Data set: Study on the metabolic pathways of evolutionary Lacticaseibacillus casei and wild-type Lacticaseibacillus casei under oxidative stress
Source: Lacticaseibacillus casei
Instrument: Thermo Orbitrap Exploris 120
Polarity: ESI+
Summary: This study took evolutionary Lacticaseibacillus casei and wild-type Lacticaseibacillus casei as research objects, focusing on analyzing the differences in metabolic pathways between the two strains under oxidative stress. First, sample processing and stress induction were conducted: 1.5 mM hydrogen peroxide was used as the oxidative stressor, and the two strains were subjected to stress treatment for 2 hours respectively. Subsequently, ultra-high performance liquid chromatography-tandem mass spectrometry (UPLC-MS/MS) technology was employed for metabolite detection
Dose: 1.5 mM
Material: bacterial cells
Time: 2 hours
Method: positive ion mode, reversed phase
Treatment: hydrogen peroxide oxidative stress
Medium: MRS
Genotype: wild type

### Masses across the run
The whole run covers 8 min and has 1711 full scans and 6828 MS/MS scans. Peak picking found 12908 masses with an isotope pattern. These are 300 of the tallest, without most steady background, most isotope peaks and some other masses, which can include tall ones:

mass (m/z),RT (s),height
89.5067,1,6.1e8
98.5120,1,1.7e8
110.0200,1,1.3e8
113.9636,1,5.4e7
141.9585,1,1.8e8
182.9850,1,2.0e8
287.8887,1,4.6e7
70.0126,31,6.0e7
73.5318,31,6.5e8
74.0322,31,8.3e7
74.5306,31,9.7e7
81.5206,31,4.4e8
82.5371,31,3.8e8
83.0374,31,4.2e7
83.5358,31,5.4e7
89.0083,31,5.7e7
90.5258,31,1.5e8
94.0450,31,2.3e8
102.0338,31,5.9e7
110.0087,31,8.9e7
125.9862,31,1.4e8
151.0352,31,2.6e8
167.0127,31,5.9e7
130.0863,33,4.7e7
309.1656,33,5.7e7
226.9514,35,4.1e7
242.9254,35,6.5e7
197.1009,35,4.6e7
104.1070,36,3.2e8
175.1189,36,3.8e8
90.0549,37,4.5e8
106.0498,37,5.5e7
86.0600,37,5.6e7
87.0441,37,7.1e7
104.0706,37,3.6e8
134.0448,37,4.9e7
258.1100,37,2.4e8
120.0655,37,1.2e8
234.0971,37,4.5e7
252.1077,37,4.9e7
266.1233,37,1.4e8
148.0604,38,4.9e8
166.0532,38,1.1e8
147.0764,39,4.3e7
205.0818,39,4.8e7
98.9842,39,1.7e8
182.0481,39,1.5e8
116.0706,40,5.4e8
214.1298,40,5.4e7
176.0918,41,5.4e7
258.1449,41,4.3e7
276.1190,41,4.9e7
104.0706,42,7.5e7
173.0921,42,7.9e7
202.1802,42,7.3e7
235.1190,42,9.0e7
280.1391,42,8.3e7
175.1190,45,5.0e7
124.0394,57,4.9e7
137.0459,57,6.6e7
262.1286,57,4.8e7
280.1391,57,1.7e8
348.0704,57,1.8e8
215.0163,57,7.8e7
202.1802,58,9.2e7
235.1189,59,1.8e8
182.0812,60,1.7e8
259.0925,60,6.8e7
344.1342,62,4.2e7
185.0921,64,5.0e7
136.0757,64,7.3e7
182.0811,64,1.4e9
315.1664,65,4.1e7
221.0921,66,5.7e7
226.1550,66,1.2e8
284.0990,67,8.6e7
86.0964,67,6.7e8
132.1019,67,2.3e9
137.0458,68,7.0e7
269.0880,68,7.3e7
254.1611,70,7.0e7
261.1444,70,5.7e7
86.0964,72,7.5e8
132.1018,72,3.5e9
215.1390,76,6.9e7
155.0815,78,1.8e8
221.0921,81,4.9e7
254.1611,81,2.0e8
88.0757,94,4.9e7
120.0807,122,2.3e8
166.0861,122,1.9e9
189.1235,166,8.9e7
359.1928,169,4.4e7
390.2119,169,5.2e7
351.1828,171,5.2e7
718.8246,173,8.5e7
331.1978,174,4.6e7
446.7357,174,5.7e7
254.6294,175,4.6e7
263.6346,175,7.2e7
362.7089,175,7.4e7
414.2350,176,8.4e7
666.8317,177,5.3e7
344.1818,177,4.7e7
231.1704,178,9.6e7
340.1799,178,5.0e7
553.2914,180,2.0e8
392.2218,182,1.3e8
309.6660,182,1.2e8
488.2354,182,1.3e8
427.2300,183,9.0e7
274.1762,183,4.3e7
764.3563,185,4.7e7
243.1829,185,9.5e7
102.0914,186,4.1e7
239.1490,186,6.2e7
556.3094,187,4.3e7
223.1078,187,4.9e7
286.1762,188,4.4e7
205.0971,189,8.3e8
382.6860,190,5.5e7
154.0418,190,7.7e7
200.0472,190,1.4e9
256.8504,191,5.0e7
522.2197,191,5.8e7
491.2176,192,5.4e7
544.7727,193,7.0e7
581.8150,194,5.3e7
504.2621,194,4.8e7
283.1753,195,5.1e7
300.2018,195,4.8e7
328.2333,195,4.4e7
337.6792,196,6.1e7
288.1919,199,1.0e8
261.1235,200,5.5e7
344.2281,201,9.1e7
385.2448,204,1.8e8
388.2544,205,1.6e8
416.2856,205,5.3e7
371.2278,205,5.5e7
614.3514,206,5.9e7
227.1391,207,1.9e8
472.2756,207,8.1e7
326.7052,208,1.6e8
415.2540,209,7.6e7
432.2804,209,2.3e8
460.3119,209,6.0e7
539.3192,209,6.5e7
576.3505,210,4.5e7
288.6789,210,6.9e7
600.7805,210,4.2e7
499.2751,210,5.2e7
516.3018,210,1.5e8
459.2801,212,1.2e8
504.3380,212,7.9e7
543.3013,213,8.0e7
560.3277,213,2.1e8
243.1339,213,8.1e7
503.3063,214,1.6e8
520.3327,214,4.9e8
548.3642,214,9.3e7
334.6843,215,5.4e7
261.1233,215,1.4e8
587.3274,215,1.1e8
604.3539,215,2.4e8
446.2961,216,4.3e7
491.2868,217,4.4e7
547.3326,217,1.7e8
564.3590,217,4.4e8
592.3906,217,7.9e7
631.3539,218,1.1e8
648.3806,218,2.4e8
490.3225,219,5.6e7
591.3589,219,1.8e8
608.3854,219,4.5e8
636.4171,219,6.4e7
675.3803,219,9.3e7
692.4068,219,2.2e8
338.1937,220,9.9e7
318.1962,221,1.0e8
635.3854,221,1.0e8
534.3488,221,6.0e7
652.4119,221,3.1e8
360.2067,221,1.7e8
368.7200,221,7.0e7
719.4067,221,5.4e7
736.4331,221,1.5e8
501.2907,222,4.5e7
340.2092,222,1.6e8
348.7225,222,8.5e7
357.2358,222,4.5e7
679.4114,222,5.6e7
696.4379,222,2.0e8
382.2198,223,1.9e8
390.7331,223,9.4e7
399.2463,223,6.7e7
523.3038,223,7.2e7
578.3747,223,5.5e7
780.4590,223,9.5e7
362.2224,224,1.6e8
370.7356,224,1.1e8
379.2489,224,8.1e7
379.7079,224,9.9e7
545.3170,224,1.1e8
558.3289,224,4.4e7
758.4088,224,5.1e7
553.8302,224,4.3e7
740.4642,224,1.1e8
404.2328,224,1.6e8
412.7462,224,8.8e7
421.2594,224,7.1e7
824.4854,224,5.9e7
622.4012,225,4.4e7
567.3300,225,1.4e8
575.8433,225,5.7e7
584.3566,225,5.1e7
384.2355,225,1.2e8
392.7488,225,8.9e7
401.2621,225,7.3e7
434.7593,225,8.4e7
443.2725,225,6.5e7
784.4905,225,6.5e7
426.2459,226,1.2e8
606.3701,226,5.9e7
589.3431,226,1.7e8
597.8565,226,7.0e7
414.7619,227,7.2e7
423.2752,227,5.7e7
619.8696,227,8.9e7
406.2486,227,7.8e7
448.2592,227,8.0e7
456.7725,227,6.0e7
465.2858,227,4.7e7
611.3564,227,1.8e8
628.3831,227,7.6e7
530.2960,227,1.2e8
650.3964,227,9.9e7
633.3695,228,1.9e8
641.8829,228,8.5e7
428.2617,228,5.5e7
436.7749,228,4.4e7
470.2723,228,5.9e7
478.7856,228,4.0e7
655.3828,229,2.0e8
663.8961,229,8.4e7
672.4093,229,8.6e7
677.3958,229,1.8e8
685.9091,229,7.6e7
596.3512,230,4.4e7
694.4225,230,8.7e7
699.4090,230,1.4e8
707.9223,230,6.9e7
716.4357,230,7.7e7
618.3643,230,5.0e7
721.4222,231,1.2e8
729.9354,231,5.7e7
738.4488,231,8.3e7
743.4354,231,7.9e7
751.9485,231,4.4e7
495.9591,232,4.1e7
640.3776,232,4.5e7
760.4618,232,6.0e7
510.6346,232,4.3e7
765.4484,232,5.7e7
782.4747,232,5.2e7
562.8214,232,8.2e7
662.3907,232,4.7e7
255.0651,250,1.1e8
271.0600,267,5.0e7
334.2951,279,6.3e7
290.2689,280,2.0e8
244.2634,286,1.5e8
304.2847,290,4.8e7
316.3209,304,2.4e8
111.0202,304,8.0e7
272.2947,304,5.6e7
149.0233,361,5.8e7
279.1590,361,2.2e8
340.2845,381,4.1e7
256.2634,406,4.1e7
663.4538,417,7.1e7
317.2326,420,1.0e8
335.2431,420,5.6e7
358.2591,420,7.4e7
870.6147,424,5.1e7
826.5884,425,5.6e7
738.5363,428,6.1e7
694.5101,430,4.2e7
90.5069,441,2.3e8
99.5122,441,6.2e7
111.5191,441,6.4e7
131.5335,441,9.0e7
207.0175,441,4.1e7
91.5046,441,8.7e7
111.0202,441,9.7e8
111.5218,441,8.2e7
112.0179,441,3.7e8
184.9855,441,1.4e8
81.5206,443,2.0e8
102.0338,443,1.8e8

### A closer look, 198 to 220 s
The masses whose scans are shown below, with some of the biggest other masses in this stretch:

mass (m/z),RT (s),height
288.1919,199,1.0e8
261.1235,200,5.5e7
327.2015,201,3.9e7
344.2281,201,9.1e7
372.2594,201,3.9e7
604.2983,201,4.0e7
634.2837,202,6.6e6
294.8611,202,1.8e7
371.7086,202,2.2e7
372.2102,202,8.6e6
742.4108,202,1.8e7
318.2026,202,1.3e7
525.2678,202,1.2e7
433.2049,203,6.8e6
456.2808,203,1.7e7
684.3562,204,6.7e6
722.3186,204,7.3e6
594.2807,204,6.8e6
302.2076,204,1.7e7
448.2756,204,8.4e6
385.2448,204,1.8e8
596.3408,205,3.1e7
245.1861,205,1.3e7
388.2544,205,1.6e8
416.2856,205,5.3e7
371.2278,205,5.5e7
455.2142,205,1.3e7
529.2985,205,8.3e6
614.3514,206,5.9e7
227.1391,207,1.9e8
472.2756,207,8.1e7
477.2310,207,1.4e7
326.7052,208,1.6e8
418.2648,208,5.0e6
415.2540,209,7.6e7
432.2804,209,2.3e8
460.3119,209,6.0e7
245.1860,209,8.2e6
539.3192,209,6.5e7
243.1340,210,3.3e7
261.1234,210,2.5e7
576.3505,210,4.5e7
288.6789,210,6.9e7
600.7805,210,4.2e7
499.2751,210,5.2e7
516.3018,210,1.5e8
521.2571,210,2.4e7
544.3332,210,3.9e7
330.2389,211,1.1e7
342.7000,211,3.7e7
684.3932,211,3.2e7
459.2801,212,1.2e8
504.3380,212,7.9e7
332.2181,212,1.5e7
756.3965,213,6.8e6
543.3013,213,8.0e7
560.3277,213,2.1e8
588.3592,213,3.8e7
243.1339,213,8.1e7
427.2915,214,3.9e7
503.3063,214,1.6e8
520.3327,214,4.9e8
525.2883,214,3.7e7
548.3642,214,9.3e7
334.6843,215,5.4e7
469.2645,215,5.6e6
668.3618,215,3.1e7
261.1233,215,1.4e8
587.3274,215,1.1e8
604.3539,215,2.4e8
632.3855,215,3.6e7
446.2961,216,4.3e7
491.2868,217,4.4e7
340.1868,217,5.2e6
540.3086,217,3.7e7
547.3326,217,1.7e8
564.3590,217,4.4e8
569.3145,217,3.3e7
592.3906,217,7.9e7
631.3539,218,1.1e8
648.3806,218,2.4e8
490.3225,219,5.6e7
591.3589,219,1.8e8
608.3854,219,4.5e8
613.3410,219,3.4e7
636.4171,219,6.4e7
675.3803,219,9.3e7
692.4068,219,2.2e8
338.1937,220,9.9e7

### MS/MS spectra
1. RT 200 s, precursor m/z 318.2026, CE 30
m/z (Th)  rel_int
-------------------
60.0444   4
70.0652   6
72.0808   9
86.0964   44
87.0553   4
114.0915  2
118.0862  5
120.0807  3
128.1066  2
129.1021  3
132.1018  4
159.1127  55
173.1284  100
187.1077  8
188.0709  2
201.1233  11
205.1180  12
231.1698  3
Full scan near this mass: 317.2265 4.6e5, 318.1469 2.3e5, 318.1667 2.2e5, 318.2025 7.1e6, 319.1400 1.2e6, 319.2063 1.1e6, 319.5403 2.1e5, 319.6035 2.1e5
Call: C14H28N3O5+; most likely C14H27N3O5 as [M+H]+. No structure assigned. Confidence 0.99. Likely class: Carboxylic acids and derivatives.
Ranked candidates for C14H27N3O5 [M+H]+:
- Ser-Val-Ile, CCC(C)C(NC(=O)C(NC(=O)C(N)CO)C(C)C)C(=O)O, p=20%
- Ser-Val-Leu, CC(C)CC(NC(=O)C(NC(=O)C(N)CO)C(C)C)C(=O)O, p=15%
- Ser-Leu-Val, CC(C)CC(NC(=O)C(N)CO)C(=O)NC(C(=O)O)C(C)C, p=7%
- not listed, p=58%
Fragment ions:
- m/z 205.1180 C8H17N2O4+
- m/z 201.1233 C9H17N2O3+
- m/z 187.1077 C8H15N2O3+
- m/z 173.1284 C8H17N2O2+
- m/z 159.1127 C7H15N2O2+
- m/z 132.1018 C6H14NO2+
- m/z 118.0862 C5H12NO2+
- m/z 86.0964 C5H12N+
- m/z 72.0808 C4H10N+
- m/z 70.0652 C4H8N+

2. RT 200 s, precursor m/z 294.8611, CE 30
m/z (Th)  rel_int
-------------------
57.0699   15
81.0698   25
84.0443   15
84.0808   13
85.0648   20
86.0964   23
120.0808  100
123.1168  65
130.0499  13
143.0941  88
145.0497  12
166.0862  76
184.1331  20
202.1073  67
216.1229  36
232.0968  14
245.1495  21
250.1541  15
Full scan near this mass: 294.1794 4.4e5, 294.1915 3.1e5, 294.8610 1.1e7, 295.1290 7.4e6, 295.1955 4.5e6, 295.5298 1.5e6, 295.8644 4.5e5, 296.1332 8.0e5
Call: Likely multiply charged ion. This ion alone may not settle the call. Confidence 0.90. The spectrum may be mixed.

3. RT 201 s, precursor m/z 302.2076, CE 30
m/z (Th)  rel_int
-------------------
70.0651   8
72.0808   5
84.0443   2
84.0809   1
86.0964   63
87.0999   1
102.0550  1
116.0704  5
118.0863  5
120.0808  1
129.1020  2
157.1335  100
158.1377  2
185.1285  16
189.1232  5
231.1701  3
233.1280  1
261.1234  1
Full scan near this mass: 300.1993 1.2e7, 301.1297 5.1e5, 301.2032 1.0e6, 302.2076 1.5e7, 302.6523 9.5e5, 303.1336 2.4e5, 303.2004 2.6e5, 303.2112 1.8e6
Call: Tentatively Ala-Ile-Val, CCC(C)C(NC(=O)C(C)N)C(=O)NC(C(=O)O)C(C)C or a related isomer (C14H27N3O4, [M+H]+). Confidence 0.58.
Fragment ions:
- m/z 189.1232 C8H17N2O3+
- m/z 185.1285 C9H17N2O2+
- m/z 157.1335 C8H17N2O+
- m/z 118.0863 C5H12NO2+
- m/z 116.0704 C5H10NO2+
- m/z 86.0964 C5H12N+
- m/z 72.0808 C4H10N+
- m/z 70.0651 C4H8N+

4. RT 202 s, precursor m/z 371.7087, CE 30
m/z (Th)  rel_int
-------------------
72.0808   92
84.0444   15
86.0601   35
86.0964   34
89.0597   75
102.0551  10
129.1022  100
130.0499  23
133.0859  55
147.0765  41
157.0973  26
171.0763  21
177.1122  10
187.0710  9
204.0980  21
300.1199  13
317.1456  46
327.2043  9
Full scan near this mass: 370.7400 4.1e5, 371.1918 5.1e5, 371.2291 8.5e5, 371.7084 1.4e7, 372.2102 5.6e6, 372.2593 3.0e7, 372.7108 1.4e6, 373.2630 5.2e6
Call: Likely multiply charged ion. This ion alone may not settle the call. Confidence 0.90. The spectrum may be mixed.

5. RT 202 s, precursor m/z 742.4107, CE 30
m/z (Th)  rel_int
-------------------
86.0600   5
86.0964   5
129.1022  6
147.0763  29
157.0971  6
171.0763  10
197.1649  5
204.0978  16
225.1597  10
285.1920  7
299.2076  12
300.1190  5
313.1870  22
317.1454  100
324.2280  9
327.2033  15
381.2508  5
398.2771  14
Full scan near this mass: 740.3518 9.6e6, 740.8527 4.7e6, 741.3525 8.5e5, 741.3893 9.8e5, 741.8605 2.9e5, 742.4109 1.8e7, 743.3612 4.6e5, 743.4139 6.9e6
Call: Best ion formula, uncertain: C32H56N9O11+. Confidence 0.78.
Fragment ions:
- m/z 381.2508 C20H29N8+
- m/z 324.2280 C17H30N3O3+
- m/z 317.1454 C12H21N4O6+
- m/z 313.1870 C14H25N4O4+
- m/z 300.1190 C12H18N3O6+
- m/z 299.2076 C14H27N4O3+
- m/z 285.1920 C13H25N4O3+
- m/z 225.1597 C12H21N2O2+
- m/z 204.0978 C7H14N3O4+
- m/z 197.1649 C11H21N2O+
- m/z 171.0763 C7H11N2O3+
- m/z 157.0971 C7H13N2O2+
- m/z 147.0763 C5H11N2O3+
- m/z 129.1022 C6H13N2O+
- m/z 86.0964 C5H12N+
- m/z 86.0600 C4H8NO+

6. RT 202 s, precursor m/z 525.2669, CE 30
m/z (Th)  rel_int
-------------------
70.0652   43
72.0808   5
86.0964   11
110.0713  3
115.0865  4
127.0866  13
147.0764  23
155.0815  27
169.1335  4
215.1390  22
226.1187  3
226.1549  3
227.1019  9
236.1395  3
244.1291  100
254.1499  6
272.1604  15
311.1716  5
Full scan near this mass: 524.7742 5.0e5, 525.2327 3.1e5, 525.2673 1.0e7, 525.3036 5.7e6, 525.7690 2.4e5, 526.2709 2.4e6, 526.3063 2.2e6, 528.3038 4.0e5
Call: C23H37N6O8+; most likely C23H36N6O8 as [M+H]+. No structure assigned. Confidence 0.76.
Fragment ions:
- m/z 311.1716 C14H23N4O4+
- m/z 272.1604 C12H22N3O4+
- m/z 254.1499 C12H20N3O3+
- m/z 244.1291 C10H18N3O4+
- m/z 227.1019 C10H15N2O4+
- m/z 215.1390 C10H19N2O3+
- m/z 155.0815 C7H11N2O2+
- m/z 147.0764 C5H11N2O3+
- m/z 127.0866 C6H11N2O+
- m/z 86.0964 C5H12N+
- m/z 72.0808 C4H10N+
- m/z 70.0652 C4H8N+

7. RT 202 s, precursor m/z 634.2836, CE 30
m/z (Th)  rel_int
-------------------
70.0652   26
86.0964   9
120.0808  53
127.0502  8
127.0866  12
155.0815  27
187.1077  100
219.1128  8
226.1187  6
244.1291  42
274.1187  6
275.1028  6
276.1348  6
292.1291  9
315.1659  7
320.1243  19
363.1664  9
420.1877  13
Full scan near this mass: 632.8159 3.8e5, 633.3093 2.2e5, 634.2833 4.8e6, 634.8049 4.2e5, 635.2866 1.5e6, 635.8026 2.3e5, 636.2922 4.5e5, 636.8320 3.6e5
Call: Best ion formula, uncertain: C28H40N7O10+. The call may need more than this one scan. Confidence 0.55.
Fragment ions:
- m/z 420.1877 C19H26N5O6+
- m/z 363.1664 C17H23N4O5+
- m/z 320.1243 C15H18N3O5+
- m/z 292.1291 C14H18N3O4+
- m/z 276.1348 C14H18N3O3+
- m/z 275.1028 C14H15N2O4+
- m/z 274.1187 C14H16N3O3+
- m/z 244.1291 C10H18N3O4+
- m/z 226.1187 C10H16N3O3+
- m/z 219.1128 C12H15N2O2+
- m/z 187.1077 C8H15N2O3+
- m/z 155.0815 C7H11N2O2+
- m/z 127.0866 C6H11N2O+
- m/z 127.0502 C5H7N2O2+
- m/z 120.0808 C8H10N+
- m/z 86.0964 C5H12N+
- m/z 70.0652 C4H8N+

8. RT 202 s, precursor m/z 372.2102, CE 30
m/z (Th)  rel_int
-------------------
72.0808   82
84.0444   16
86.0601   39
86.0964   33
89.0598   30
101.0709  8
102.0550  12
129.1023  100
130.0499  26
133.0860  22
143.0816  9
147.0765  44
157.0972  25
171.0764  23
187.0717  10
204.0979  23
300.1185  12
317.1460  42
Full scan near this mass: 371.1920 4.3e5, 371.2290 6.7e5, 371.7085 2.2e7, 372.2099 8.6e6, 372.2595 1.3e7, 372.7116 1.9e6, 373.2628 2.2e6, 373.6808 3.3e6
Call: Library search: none. No formula scored well. Small ions: 171.0764 C7H11N2O3+, 157.0972 C7H13N2O2+, 147.0765 C5H11N2O3+, 143.0816 C6H11N2O2+, 133.0860 C6H13O3+, 130.0499 C5H8NO3+, 129.1023 C6H13N2O+, 102.0550 C4H8NO2+, 101.0709 C4H9N2O+, 89.0598 C4H9O2+, 86.0964 C5H12N+, 86.0601 C4H8NO+, 84.0444 C4H6NO+, 72.0808 C4H10N+. Often a marker: 133.0860 (polyethylene glycol unit), 89.0598 (polyethylene glycol unit), 86.0964 (leucine or isoleucine immonium); isomers are possible. The spectrum may be mixed.

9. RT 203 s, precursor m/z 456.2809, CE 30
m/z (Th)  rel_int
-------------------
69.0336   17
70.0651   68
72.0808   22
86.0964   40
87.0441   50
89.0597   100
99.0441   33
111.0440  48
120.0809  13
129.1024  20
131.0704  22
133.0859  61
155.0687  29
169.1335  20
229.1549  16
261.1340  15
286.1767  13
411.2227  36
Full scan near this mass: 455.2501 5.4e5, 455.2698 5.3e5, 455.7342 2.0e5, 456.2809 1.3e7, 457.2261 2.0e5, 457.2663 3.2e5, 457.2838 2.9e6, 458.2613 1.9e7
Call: Best ion formula, uncertain: C20H42NO10+. This ion alone may not settle the call. Confidence 0.75.
Fragment ions:
- m/z 411.2227 C18H35O10+
- m/z 133.0859 C6H13O3+
- m/z 131.0704 C6H11O3+
- m/z 120.0809 C8H10N+
- m/z 111.0440 C6H7O2+
- m/z 99.0441 C5H7O2+
- m/z 89.0597 C4H9O2+
- m/z 87.0441 C4H7O2+
- m/z 86.0964 C5H12N+
- m/z 72.0808 C4H10N+
- m/z 70.0651 C4H8N+
- m/z 69.0336 C4H5O+

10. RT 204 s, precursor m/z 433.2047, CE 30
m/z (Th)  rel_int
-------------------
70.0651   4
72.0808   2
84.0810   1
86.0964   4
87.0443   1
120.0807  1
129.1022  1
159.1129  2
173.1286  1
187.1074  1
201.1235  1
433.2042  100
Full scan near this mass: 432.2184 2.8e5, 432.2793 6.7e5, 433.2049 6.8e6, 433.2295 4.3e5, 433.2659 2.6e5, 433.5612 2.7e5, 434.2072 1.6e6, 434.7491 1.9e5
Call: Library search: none. No formula scored well. Small ions: 173.1286 C8H17N2O2+, 159.1129 C7H15N2O2+, 129.1022 C6H13N2O+, 120.0807 C8H10N+, 87.0443 C4H7O2+, 86.0964 C5H12N+, 84.0810 C5H10N+, 72.0808 C4H10N+, 70.0651 C4H8N+. Often a marker: 120.0807 (phenylalanine immonium), 86.0964 (leucine or isoleucine immonium), 70.0651 (proline immonium); isomers are possible.

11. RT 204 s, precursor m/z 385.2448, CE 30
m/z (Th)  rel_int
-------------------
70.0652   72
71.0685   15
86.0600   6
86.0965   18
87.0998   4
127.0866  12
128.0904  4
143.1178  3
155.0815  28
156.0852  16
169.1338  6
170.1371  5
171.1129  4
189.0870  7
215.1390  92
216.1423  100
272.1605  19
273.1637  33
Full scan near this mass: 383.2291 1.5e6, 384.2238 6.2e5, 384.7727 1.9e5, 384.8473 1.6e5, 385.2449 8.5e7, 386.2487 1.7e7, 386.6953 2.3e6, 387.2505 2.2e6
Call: C18H33N4O5+; most likely C18H32N4O5 as [M+H]+. No structure assigned. Confidence 1.00. Likely class: Polypeptides.
Ranked candidates for C18H32N4O5 [M+H]+:
- CC(C)CC(N)C(=O)NCC(=O)N1CCCC1C(=O)NC(C(=O)O)C(C)C (in silico), p=6%
- CCC(C)C(N)C(=O)NCC(=O)N1CCCC1C(=O)NC(C(=O)O)C(C)C (in silico), p=4%
- not listed, p=90%
Fragment ions:
- m/z 272.1605 C12H22N3O4+
- m/z 215.1390 C10H19N2O3+
- m/z 189.0870 C7H13N2O4+
- m/z 171.1129 C8H15N2O2+
- m/z 169.1338 C9H17N2O+
- m/z 155.0815 C7H11N2O2+
- m/z 127.0866 C6H11N2O+
- m/z 86.0965 C5H12N+
- m/z 86.0600 C4H8NO+
- m/z 70.0652 C4H8N+

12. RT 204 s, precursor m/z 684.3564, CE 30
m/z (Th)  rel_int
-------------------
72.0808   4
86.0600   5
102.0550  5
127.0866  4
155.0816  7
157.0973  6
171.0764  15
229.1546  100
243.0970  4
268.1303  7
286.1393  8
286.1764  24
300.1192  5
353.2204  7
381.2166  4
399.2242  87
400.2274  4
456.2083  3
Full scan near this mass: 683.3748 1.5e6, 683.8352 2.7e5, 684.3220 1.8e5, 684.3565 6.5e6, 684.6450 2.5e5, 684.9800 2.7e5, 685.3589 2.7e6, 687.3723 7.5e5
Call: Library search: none. Formula candidates: C30H50N7O11+ 0.37. Small ions: 171.0764 C7H11N2O3+, 157.0973 C7H13N2O2+, 155.0816 C7H11N2O2+, 102.0550 C4H8NO2+, 86.0600 C4H8NO+.

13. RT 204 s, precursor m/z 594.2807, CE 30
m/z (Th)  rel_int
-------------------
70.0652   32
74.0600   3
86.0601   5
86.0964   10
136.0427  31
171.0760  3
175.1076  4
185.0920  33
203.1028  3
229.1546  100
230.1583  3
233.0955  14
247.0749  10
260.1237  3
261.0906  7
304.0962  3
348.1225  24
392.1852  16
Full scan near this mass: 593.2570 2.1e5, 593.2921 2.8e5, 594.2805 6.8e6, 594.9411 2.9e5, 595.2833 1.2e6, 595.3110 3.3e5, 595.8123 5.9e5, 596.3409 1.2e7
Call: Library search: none. Formula candidates: C32H40N3O8+ 0.37. Small ions: 86.0964 C5H12N+, 70.0652 C4H8N+. Often a marker: 70.0652 (proline immonium); isomers are possible.

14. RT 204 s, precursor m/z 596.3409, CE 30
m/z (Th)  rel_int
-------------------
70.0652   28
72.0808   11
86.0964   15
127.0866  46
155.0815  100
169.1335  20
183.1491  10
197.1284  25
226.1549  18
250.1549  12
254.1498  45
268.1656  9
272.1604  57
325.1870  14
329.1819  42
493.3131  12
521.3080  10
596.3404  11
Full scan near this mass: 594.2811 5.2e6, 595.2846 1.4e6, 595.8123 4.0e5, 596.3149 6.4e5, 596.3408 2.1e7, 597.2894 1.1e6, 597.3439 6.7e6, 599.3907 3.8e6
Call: C27H46N7O8+; most likely C27H45N7O8 as [M+H]+. No structure assigned. Confidence 0.77.
Fragment ions:
- m/z 596.3404 precursor
- m/z 521.3080 C25H41N6O6+
- m/z 493.3131 C24H41N6O5+
- m/z 329.1819 C14H25N4O5+
- m/z 325.1870 C15H25N4O4+
- m/z 272.1604 C12H22N3O4+
- m/z 268.1656 C13H22N3O3+
- m/z 254.1498 C12H20N3O3+
- m/z 250.1549 C13H20N3O2+
- m/z 226.1549 C11H20N3O2+
- m/z 197.1284 C10H17N2O2+
- m/z 183.1491 C10H19N2O+
- m/z 169.1335 C9H17N2O+
- m/z 155.0815 C7H11N2O2+
- m/z 127.0866 C6H11N2O+
- m/z 86.0964 C5H12N+
- m/z 72.0808 C4H10N+
- m/z 70.0652 C4H8N+

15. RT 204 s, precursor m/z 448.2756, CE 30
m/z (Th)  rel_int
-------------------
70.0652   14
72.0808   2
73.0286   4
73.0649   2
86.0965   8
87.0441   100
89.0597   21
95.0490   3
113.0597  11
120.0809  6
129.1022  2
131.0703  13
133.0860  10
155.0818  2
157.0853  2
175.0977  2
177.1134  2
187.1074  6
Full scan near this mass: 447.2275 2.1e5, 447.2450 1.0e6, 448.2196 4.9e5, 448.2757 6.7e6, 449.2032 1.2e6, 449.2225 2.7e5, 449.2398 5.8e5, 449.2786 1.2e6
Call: Best ion formula, uncertain: C18H42NO11+. Confidence 0.66.
Fragment ions:
- m/z 133.0860 C6H13O3+
- m/z 131.0703 C6H11O3+
- m/z 113.0597 C6H9O2+
- m/z 89.0597 C4H9O2+
- m/z 87.0441 C4H7O2+

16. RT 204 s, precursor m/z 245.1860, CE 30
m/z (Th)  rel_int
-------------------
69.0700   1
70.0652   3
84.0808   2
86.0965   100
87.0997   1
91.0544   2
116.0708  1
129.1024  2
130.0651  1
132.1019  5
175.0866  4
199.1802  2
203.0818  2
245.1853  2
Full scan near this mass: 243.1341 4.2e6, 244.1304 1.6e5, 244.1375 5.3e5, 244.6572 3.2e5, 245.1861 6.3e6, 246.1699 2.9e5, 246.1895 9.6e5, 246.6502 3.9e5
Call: C12H25N2O3+; most likely C12H24N2O3 as [M+H]+. No structure assigned. Confidence 0.99. Likely class: Carboxylic acids and derivatives.
Ranked candidates for C12H24N2O3 [M+H]+:
- Isoleucylisoleucine, CCC(C)C(N)C(=O)NC(C(=O)O)C(C)CC, p=6%
- Leucylleucine, CC(C)CC(N)C(=O)NC(CC(C)C)C(=O)O, p=5%
- H-Leu-Ile-OH, CCC(C)C(NC(=O)C(N)CC(C)C)C(=O)O, p=5%
- H-Ile-Leu-OH, CCC(C)C(N)C(=O)NC(CC(C)C)C(=O)O, p=4%
- not listed, p=80%
Fragment ions:
- m/z 245.1853 precursor
- m/z 132.1019 C6H14NO2+
- m/z 86.0965 C5H12N+

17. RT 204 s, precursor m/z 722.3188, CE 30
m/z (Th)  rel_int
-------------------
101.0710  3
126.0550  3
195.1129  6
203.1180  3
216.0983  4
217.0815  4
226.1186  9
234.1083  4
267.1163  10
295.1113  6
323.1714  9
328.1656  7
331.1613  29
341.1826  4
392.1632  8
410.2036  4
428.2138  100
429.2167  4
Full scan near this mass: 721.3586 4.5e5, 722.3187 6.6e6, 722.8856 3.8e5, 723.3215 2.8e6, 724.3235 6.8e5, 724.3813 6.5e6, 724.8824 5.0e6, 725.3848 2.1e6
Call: Best ion formula, uncertain: C32H48N7O10S+. Confidence 0.67.
Ranked candidates for C32H47N7O10S [M+H]+:
- CS(=O)CCC(N)C(=O)NC(Cc1ccccc1)C(=O)N1CCCC1C(=O)N1CCCC1C(=O)NC(CCC(N)=O)C(=O)NC(CO)C(=O)O (in silico), p=10%
- not listed, p=90%
Fragment ions:
- m/z 428.2138 C18H30N5O7+
- m/z 392.1632 C19H26N3O4S+
- m/z 331.1613 C13H23N4O6+
- m/z 323.1714 C15H23N4O4+
- m/z 234.1083 C8H16N3O5+
- m/z 226.1186 C10H16N3O3+
- m/z 217.0815 C8H13N2O5+
- m/z 195.1129 C10H15N2O2+

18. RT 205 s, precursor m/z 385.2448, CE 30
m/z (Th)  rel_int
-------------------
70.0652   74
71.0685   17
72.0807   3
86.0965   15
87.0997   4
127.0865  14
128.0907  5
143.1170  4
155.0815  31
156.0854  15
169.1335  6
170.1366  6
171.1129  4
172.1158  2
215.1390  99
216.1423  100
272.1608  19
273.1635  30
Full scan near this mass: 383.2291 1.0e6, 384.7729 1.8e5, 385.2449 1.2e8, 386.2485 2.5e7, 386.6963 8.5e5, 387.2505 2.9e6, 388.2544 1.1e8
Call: C18H33N4O5+; most likely C18H32N4O5 as [M+H]+. No structure assigned. Confidence 1.00. Likely class: Polypeptides.
Ranked candidates for C18H32N4O5 [M+H]+:
- CC(C)CC(N)C(=O)NCC(=O)N1CCCC1C(=O)NC(C(=O)O)C(C)C (in silico), p=6%
- CCC(C)C(N)C(=O)NCC(=O)N1CCCC1C(=O)NC(C(=O)O)C(C)C (in silico), p=4%
- not listed, p=90%
Fragment ions:
- m/z 272.1608 C12H22N3O4+
- m/z 215.1390 C10H19N2O3+
- m/z 169.1335 C9H17N2O+
- m/z 155.0815 C7H11N2O2+
- m/z 127.0865 C6H11N2O+
- m/z 86.0965 C5H12N+
- m/z 70.0652 C4H8N+

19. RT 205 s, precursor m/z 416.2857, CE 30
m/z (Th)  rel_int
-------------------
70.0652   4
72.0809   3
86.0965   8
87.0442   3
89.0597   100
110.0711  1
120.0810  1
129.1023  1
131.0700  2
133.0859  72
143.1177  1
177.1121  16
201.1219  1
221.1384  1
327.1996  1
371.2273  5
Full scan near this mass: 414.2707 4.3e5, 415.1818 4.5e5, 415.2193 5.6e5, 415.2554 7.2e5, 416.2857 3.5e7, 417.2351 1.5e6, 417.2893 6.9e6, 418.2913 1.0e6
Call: C18H42NO9+; most likely C18H38O9 as [M+NH4]+. No structure assigned. Confidence 0.82. Likely class: Organooxygen compounds.
Ranked candidates for C18H38O9 [M+NH4]+:
- 3,6,9,12,15,18,21,24-octaoxahexacosan-1-ol, CCOCCOCCOCCOCCOCCOCCOCCOCCO, p=41%
- not listed, p=59%
Fragment ions:
- m/z 371.2273 C16H35O9+
- m/z 177.1121 C8H17O4+
- m/z 133.0859 C6H13O3+
- m/z 89.0597 C4H9O2+

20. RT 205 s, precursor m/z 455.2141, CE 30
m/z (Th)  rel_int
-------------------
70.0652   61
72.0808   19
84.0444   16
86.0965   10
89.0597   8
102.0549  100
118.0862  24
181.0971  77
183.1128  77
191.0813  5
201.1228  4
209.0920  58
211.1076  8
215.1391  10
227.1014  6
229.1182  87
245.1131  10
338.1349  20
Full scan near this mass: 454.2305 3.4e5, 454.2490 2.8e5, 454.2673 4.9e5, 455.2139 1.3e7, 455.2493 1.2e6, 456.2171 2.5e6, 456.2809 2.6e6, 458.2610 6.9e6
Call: C20H31N4O8+; most likely C20H30N4O8 as [M+H]+. No structure assigned. Confidence 0.87. Likely class: Polypeptides.
Ranked candidates for C20H32N4O9 [M+H-H2O]+:
- CC(C)C(NC(=O)C(CCC(=O)O)NC(=O)C1CCCN1C(=O)C(N)CCC(=O)O)C(=O)O (in silico), p=10%
- not listed, p=90%
Fragment ions:
- m/z 338.1349 C15H20N3O6+
- m/z 245.1131 C10H17N2O5+
- m/z 229.1182 C10H17N2O4+
- m/z 215.1391 C10H19N2O3+
- m/z 211.1076 C10H15N2O3+
- m/z 209.0920 C10H13N2O3+
- m/z 191.0813 C10H11N2O2+
- m/z 183.1128 C9H15N2O2+
- m/z 181.0971 C9H13N2O2+
- m/z 118.0862 C5H12NO2+
- m/z 102.0549 C4H8NO2+
- m/z 89.0597 C4H9O2+
- m/z 86.0965 C5H12N+
- m/z 84.0444 C4H6NO+
- m/z 72.0808 C4H10N+
- m/z 70.0652 C4H8N+

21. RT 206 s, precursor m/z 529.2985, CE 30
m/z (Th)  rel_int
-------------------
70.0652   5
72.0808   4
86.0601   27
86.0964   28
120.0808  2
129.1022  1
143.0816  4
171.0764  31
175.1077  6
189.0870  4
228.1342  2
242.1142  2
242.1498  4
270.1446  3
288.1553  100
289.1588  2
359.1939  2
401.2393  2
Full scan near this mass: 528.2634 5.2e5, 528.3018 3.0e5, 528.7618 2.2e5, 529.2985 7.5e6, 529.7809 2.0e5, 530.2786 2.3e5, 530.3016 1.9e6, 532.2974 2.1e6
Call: Best ion formula, uncertain: C23H41N6O8+. Confidence 0.73.
Fragment ions:
- m/z 288.1553 C12H22N3O5+
- m/z 189.0870 C7H13N2O4+
- m/z 175.1077 C7H15N2O3+
- m/z 171.0764 C7H11N2O3+
- m/z 143.0816 C6H11N2O2+
- m/z 86.0964 C5H12N+
- m/z 86.0601 C4H8NO+
- m/z 70.0652 C4H8N+

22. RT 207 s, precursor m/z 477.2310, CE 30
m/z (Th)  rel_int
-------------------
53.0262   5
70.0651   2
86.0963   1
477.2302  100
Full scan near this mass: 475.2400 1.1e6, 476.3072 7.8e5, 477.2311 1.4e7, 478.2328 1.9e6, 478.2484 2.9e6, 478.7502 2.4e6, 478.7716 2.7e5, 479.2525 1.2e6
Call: Best ion formula, uncertain: C21H34N4NaO7+. This ion alone may not settle the call. Confidence 0.89.
Fragment ions:
- m/z 477.2302 precursor
- m/z 86.0963 C5H12N+
- m/z 70.0651 C4H8N+

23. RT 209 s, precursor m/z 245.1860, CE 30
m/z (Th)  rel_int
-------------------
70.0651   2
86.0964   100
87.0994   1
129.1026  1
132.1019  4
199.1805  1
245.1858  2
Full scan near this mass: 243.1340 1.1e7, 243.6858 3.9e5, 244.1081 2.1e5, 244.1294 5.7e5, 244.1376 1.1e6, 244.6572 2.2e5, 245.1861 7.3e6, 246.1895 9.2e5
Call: C12H25N2O3+; most likely C12H24N2O3 as [M+H]+. No structure assigned. Confidence 1.00. Likely class: Carboxylic acids and derivatives.
Ranked candidates for C12H24N2O3 [M+H]+:
- Isoleucylisoleucine, CCC(C)C(N)C(=O)NC(C(=O)O)C(C)CC, p=6%
- Leucylleucine, CC(C)CC(N)C(=O)NC(CC(C)C)C(=O)O, p=5%
- H-Leu-Ile-OH, CCC(C)C(NC(=O)C(N)CC(C)C)C(=O)O, p=5%
- H-Ile-Leu-OH, CCC(C)C(N)C(=O)NC(CC(C)C)C(=O)O, p=4%
- not listed, p=80%
Fragment ions:
- m/z 245.1858 precursor
- m/z 132.1019 C6H14NO2+
- m/z 86.0964 C5H12N+

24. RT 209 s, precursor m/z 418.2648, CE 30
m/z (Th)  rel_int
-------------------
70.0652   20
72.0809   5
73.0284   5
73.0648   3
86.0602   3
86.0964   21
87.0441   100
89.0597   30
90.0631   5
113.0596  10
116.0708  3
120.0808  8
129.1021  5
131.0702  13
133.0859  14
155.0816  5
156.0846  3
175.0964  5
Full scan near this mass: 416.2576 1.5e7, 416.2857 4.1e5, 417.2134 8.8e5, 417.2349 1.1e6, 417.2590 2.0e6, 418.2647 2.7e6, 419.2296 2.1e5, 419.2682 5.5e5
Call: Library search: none. No formula scored well. Small ions: 133.0859 C6H13O3+, 131.0702 C6H11O3+, 120.0808 C8H10N+, 113.0596 C6H9O2+, 89.0597 C4H9O2+, 87.0441 C4H7O2+, 86.0964 C5H12N+, 70.0652 C4H8N+. Often a marker: 89.0597 (polyethylene glycol unit), 86.0964 (leucine or isoleucine immonium), 70.0652 (proline immonium); isomers are possible.

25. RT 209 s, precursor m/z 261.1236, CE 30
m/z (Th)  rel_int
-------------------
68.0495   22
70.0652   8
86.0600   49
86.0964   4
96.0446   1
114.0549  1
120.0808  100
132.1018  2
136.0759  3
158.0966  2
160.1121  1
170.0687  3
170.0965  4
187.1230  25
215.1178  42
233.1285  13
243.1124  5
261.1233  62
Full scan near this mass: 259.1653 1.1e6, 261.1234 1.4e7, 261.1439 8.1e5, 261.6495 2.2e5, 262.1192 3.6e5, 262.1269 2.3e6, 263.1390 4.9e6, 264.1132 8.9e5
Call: [M+H]+ of C14H16N2O3; probably cyclo(-L-Phe-D-6-Hyp), O=C1C(Cc2ccccc2)N=C(O)C2(O)CCCN12 or a near isomer. Confidence 0.74. Likely class: Carboxylic acids and derivatives.
Fragment ions:
- m/z 261.1233 precursor
- m/z 243.1124 C14H15N2O2+
- m/z 233.1285 C13H17N2O2+
- m/z 215.1178 C13H15N2O+
- m/z 187.1230 C12H15N2+
- m/z 170.0965 C12H12N+
- m/z 120.0808 C8H10N+
- m/z 86.0600 C4H8NO+
- m/z 70.0652 C4H8N+
- m/z 68.0495 C4H6N+

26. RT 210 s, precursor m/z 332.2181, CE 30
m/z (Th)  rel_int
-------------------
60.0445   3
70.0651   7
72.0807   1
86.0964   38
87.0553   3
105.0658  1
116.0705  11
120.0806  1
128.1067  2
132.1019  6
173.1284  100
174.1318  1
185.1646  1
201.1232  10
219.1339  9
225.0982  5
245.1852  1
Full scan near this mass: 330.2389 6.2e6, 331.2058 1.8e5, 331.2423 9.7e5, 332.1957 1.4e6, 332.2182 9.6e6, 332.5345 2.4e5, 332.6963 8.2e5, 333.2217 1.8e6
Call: C15H30N3O5+; most likely C15H29N3O5 as [M+H]+. No structure assigned. Confidence 0.98. Likely class: Carboxylic acids and derivatives.
Ranked candidates for C15H29N3O5 [M+H]+:
- Ser-Ile-Ile, CCC(C)C(NC(=O)C(NC(=O)C(N)CO)C(C)CC)C(=O)O, p=16%
- Ser-Ile-Leu, CCC(C)C(NC(=O)C(N)CO)C(=O)NC(CC(C)C)C(=O)O, p=10%
- Ser-Leu-Leu, CC(C)CC(NC(=O)C(CC(C)C)NC(=O)C(N)CO)C(=O)O, p=4%
- Ser-Leu-Ile, CCC(C)C(NC(=O)C(CC(C)C)NC(=O)C(N)CO)C(=O)O, p=4%
- not listed, p=66%
Fragment ions:
- m/z 219.1339 C9H19N2O4+
- m/z 201.1232 C9H17N2O3+
- m/z 173.1284 C8H17N2O2+
- m/z 132.1019 C6H14NO2+
- m/z 116.0705 C5H10NO2+
- m/z 86.0964 C5H12N+
- m/z 70.0651 C4H8N+

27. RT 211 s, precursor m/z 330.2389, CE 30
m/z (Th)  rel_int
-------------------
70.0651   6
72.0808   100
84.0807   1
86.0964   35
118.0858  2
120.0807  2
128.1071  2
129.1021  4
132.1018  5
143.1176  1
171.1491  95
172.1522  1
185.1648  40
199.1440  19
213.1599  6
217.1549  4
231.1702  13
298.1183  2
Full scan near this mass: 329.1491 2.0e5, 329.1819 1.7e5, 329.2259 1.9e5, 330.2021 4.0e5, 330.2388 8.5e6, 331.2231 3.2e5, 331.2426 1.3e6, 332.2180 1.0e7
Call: C16H32N3O4+; most likely C16H31N3O4 as [M+H]+. No structure assigned. Confidence 0.98.
Ranked candidates for C16H31N3O4 [M+H]+:
- Val-Val-Leu, CC(C)CC(NC(=O)C(NC(=O)C(N)C(C)C)C(C)C)C(=O)O, p=29%
- Val-Val-Ile, CCC(C)C(NC(=O)C(NC(=O)C(N)C(C)C)C(C)C)C(=O)O, p=18%
- not listed, p=53%
Fragment ions:
- m/z 231.1702 C11H23N2O3+
- m/z 217.1549 C10H21N2O3+
- m/z 213.1599 C11H21N2O2+
- m/z 199.1440 C10H19N2O2+
- m/z 185.1648 C10H21N2O+
- m/z 171.1491 C9H19N2O+
- m/z 132.1018 C6H14NO2+
- m/z 129.1021 C6H13N2O+
- m/z 86.0964 C5H12N+
- m/z 72.0808 C4H10N+
- m/z 70.0651 C4H8N+

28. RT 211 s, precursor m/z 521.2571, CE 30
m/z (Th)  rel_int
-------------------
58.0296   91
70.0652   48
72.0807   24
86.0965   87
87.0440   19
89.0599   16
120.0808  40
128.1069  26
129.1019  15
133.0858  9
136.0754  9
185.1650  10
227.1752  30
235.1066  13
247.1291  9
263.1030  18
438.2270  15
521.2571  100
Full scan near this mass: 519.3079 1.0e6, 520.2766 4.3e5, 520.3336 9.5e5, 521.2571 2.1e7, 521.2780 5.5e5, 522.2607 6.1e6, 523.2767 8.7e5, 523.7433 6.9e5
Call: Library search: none. No formula scored well. Small ions: 136.0754 C8H10NO+, 133.0858 C6H13O3+, 129.1019 C6H13N2O+, 128.1069 C7H14NO+, 120.0808 C8H10N+, 89.0599 C4H9O2+, 87.0440 C4H7O2+, 86.0965 C5H12N+, 72.0807 C4H10N+, 70.0652 C4H8N+. Often a marker: 120.0808 (phenylalanine immonium), 89.0599 (polyethylene glycol unit), 86.0965 (leucine or isoleucine immonium); isomers are possible.

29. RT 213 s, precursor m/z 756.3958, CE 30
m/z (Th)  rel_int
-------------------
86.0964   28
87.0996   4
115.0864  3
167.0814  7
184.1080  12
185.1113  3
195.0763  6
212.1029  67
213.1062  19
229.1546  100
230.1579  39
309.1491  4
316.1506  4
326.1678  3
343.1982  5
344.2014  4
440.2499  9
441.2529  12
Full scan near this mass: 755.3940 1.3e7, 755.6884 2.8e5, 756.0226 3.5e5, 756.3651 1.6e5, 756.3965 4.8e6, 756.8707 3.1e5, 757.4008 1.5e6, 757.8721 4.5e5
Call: C33H55N8O12+; most likely C33H54N8O12 as [M+H]+. No structure assigned. The selected precursor is its M+1 isotope peak. Confidence 0.89.

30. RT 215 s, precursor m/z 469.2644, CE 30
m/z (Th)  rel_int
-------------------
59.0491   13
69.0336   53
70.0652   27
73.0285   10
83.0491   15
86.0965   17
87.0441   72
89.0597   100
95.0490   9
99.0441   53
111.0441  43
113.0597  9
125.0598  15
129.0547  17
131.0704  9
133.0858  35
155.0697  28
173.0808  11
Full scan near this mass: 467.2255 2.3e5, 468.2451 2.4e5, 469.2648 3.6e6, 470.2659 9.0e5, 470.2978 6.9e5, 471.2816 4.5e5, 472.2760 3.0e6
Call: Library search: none. No formula scored well. Small ions: 173.0808 C8H13O4+, 133.0858 C6H13O3+, 131.0704 C6H11O3+, 129.0547 C6H9O3+, 125.0598 C7H9O2+, 113.0597 C6H9O2+, 111.0441 C6H7O2+, 99.0441 C5H7O2+, 95.0490 C6H7O+, 89.0597 C4H9O2+, 87.0441 C4H7O2+, 86.0965 C5H12N+, 83.0491 C5H7O+, 73.0285 C3H5O2+, 70.0652 C4H8N+, 69.0336 C4H5O+, 59.0491 C3H7O+. Often a marker: 133.0858 (polyethylene glycol unit), 89.0597 (polyethylene glycol unit), 86.0965 (leucine or isoleucine immonium); isomers are possible.

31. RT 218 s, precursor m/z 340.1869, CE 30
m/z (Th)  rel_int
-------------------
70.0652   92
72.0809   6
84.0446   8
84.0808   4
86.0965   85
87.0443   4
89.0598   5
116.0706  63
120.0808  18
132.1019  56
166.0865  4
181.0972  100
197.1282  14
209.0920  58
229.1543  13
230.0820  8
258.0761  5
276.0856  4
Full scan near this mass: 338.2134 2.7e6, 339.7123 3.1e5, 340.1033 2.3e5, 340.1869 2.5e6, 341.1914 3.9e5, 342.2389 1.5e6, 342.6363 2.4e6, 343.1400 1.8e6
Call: Tentatively CCC(C)C(NC(=O)C1CCC(=O)N1)C(=O)N1CCCC1C(=O)O or a related isomer (C16H25N3O5, [M+H]+). Confidence 0.50.
Ranked candidates for C16H25N3O5 [M+H]+:
- CCC(C)C(NC(=O)C1CCC(=O)N1)C(=O)N1CCCC1C(=O)O, p=6%
- CC(C)CC(NC(=O)C1CCCN1C(=O)C1CCC(=O)N1)C(=O)O (in silico), p=3%
- CCC(C)C(NC(=O)C1CCCN1C(=O)C1CCC(=O)N1)C(=O)O (in silico), p=3%
- not listed, p=88%
Fragment ions:
- m/z 230.0820 C13H12NO3+
- m/z 229.1543 C11H21N2O3+
- m/z 209.0920 C10H13N2O3+
- m/z 197.1282 C10H17N2O2+
- m/z 181.0972 C9H13N2O2+
- m/z 166.0865 C9H12NO2+
- m/z 132.1019 C6H14NO2+
- m/z 120.0808 C8H10N+
- m/z 116.0706 C5H10NO2+
- m/z 89.0598 C4H9O2+
- m/z 87.0443 C4H7O2+
- m/z 86.0965 C5H12N+
- m/z 84.0446 C4H6NO+
- m/z 72.0809 C4H10N+
- m/z 70.0652 C4H8N+

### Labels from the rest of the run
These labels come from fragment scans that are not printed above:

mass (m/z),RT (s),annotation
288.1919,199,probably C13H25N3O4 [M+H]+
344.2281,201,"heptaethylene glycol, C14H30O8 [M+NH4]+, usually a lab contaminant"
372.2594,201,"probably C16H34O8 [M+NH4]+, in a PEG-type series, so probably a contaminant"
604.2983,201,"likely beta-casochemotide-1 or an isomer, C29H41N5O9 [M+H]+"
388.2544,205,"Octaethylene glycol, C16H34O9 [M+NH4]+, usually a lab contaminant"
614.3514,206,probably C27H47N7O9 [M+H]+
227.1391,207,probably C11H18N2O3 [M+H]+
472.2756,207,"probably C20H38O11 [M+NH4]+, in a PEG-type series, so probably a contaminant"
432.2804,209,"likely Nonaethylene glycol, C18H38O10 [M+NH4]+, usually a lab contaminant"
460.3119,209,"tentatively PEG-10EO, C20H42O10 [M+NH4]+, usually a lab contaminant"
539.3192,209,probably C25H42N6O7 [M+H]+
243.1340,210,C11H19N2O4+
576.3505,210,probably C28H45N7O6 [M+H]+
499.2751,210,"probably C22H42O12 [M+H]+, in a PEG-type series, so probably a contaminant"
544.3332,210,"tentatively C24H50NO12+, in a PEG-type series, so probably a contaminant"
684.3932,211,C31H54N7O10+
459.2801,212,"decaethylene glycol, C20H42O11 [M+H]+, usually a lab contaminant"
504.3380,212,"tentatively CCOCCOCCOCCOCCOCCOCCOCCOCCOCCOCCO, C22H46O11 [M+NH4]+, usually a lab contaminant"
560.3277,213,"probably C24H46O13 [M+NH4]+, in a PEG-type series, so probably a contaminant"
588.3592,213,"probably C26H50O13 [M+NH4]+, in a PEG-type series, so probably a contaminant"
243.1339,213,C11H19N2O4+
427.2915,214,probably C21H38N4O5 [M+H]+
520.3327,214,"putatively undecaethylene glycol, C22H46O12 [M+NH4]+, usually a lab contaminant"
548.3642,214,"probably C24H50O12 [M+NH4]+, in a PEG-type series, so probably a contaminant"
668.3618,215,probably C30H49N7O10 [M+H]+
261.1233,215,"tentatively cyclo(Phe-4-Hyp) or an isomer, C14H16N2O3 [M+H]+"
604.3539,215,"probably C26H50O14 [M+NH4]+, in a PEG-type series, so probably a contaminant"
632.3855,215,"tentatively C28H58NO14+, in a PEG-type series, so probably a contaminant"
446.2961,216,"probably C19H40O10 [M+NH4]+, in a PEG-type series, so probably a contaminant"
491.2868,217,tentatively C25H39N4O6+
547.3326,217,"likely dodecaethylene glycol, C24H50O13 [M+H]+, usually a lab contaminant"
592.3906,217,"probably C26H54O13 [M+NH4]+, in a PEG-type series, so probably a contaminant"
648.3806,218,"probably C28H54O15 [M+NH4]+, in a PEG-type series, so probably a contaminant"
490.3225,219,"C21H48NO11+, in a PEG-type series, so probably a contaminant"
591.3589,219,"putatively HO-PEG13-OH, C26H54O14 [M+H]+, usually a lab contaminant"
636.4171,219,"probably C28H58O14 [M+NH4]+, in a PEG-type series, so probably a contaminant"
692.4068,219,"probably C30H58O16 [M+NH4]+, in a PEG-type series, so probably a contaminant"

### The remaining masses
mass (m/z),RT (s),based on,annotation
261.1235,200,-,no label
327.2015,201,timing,"probably [M+H]+ of the molecule that gives 344.2281 (heptaethylene glycol), usually a lab contaminant"
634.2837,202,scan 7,tentatively C28H40N7O10+
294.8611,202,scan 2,probably a multiply charged ion
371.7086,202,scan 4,probably a multiply charged ion
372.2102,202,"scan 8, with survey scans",probably an isotope peak of 371.7086
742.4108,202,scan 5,tentatively C32H56N9O11+
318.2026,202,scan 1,probably C14H27N3O5 [M+H]+
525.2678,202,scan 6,probably C23H36N6O8 [M+H]+
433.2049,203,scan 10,no label
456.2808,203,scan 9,"tentatively C20H42NO10+, in a PEG-type series, so probably a contaminant"
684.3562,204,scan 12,no label
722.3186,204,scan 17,tentatively C32H48N7O10S+
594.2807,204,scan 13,no label
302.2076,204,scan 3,"tentatively Ala-Ile-Val or an isomer, C14H27N3O4 [M+H]+"
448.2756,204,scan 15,tentatively C18H42NO11+
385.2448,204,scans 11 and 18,probably C18H32N4O5 [M+H]+
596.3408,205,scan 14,probably C27H45N7O8 [M+H]+
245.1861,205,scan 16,probably C12H24N2O3 [M+H]+
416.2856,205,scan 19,"probably C18H38O9 [M+NH4]+, in a PEG-type series, so probably a contaminant"
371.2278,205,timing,"probably [M+H]+ of the molecule that gives 388.2544 (Octaethylene glycol), usually a lab contaminant"
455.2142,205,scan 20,probably C20H30N4O8 [M+H]+
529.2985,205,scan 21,tentatively C23H41N6O8+
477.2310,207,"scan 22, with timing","tentatively C21H34N4NaO7+, though it may just be [M+Na]+ of the molecule that gives 472.2756 (C20H38O11)"
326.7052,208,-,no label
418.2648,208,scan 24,no label
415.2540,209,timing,"probably [M+H]+ of the molecule that gives 432.2804 (likely Nonaethylene glycol), usually a lab contaminant"
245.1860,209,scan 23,probably C12H24N2O3 [M+H]+
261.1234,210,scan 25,"likely cyclo(-L-Phe-D-6-Hyp) or an isomer, C14H16N2O3 [M+H]+"
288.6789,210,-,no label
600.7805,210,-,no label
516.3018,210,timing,"probably [M+NH4]+ of the molecule that gives 499.2751 (C22H42O12), in a PEG-type series, so probably a contaminant"
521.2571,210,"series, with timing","probably [M+Na]+ of the molecule that gives 499.2751 (C22H42O12), in a PEG-type series, so probably a contaminant"
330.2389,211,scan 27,probably C16H31N3O4 [M+H]+
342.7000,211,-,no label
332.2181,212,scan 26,probably C15H29N3O5 [M+H]+
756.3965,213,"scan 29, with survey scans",probably an isotope peak of 755.3940
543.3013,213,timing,"probably [M+H]+ of the molecule that gives 560.3277 (C24H46O13), in a PEG-type series, so probably a contaminant"
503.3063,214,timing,"probably [M+H]+ of the molecule that gives 520.3327 (putatively undecaethylene glycol), usually a lab contaminant"
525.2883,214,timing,"probably [M+Na]+ of the molecule that gives 520.3327 (putatively undecaethylene glycol), usually a lab contaminant"
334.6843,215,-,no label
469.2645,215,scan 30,no label
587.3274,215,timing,"probably [M+H]+ of the molecule that gives 604.3539 (C26H50O14), in a PEG-type series, so probably a contaminant"
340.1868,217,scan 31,"tentatively CCC(C)C(NC(=O)C1CCC(=O)N1)C(=O)N1CCCC1C(=O)O or an isomer, C16H25N3O5 [M+H]+"
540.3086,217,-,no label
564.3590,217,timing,"probably [M+NH4]+ of the molecule that gives 547.3326 (likely dodecaethylene glycol), usually a lab contaminant"
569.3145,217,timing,"probably [M+Na]+ of the molecule that gives 547.3326 (likely dodecaethylene glycol), usually a lab contaminant"
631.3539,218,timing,"probably [M+H]+ of the molecule that gives 648.3806 (C28H54O15), in a PEG-type series, so probably a contaminant"
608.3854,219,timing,"probably [M+NH4]+ of the molecule that gives 591.3589 (putatively HO-PEG13-OH), usually a lab contaminant"
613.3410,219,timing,"probably [M+Na]+ of the molecule that gives 591.3589 (putatively HO-PEG13-OH), usually a lab contaminant"
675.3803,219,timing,"probably [M+H]+ of the molecule that gives 692.4068 (C30H58O16), in a PEG-type series, so probably a contaminant"
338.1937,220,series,"probably an ethoxylated polymer, one of a series 44.026 Da apart in neutral mass"

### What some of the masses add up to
- At 201 s, 2 masses probably come from one molecule, heptaethylene glycol (C14H30O8), usually a lab contaminant: 344.2281 [M+NH4]+ and 327.2015 [M+H]+.
- At 205 s, 2 masses probably come from one molecule, Octaethylene glycol (C16H34O9), usually a lab contaminant: 388.2544 [M+NH4]+ and 371.2278 [M+H]+.
- At 209 s, 2 masses probably come from one molecule, likely Nonaethylene glycol (C18H38O10), usually a lab contaminant: 432.2804 [M+NH4]+ and 415.2540 [M+H]+.
- At 210 s, 3 masses probably come from one molecule, C22H42O12, in a PEG-type series, so probably a contaminant: 499.2751 [M+H]+, 521.2571 [M+Na]+ and 516.3018 [M+NH4]+.
- At 213 s, 2 masses probably come from one molecule, C24H46O13, in a PEG-type series, so probably a contaminant: 560.3277 [M+NH4]+ and 543.3013 [M+H]+.
- At 214 s, 3 masses probably come from one molecule, putatively undecaethylene glycol (C22H46O12), usually a lab contaminant: 520.3327 [M+NH4]+, 503.3063 [M+H]+ and 525.2883 [M+Na]+.
- At 215 s, 2 masses probably come from one molecule, C26H50O14, in a PEG-type series, so probably a contaminant: 604.3539 [M+NH4]+ and 587.3274 [M+H]+.
- At 217 s, 3 masses probably come from one molecule, likely dodecaethylene glycol (C24H50O13), usually a lab contaminant: 547.3326 [M+H]+, 569.3145 [M+Na]+ and 564.3590 [M+NH4]+.
- At 218 s, 2 masses probably come from one molecule, C28H54O15, in a PEG-type series, so probably a contaminant: 648.3806 [M+NH4]+ and 631.3539 [M+H]+.
- At 219 s, 3 masses probably come from one molecule, putatively HO-PEG13-OH (C26H54O14), usually a lab contaminant: 591.3589 [M+H]+, 613.3410 [M+Na]+ and 608.3854 [M+NH4]+.
- At 219 s, 2 masses probably come from one molecule, C30H58O16, in a PEG-type series, so probably a contaminant: 692.4068 [M+NH4]+ and 675.3803 [M+H]+.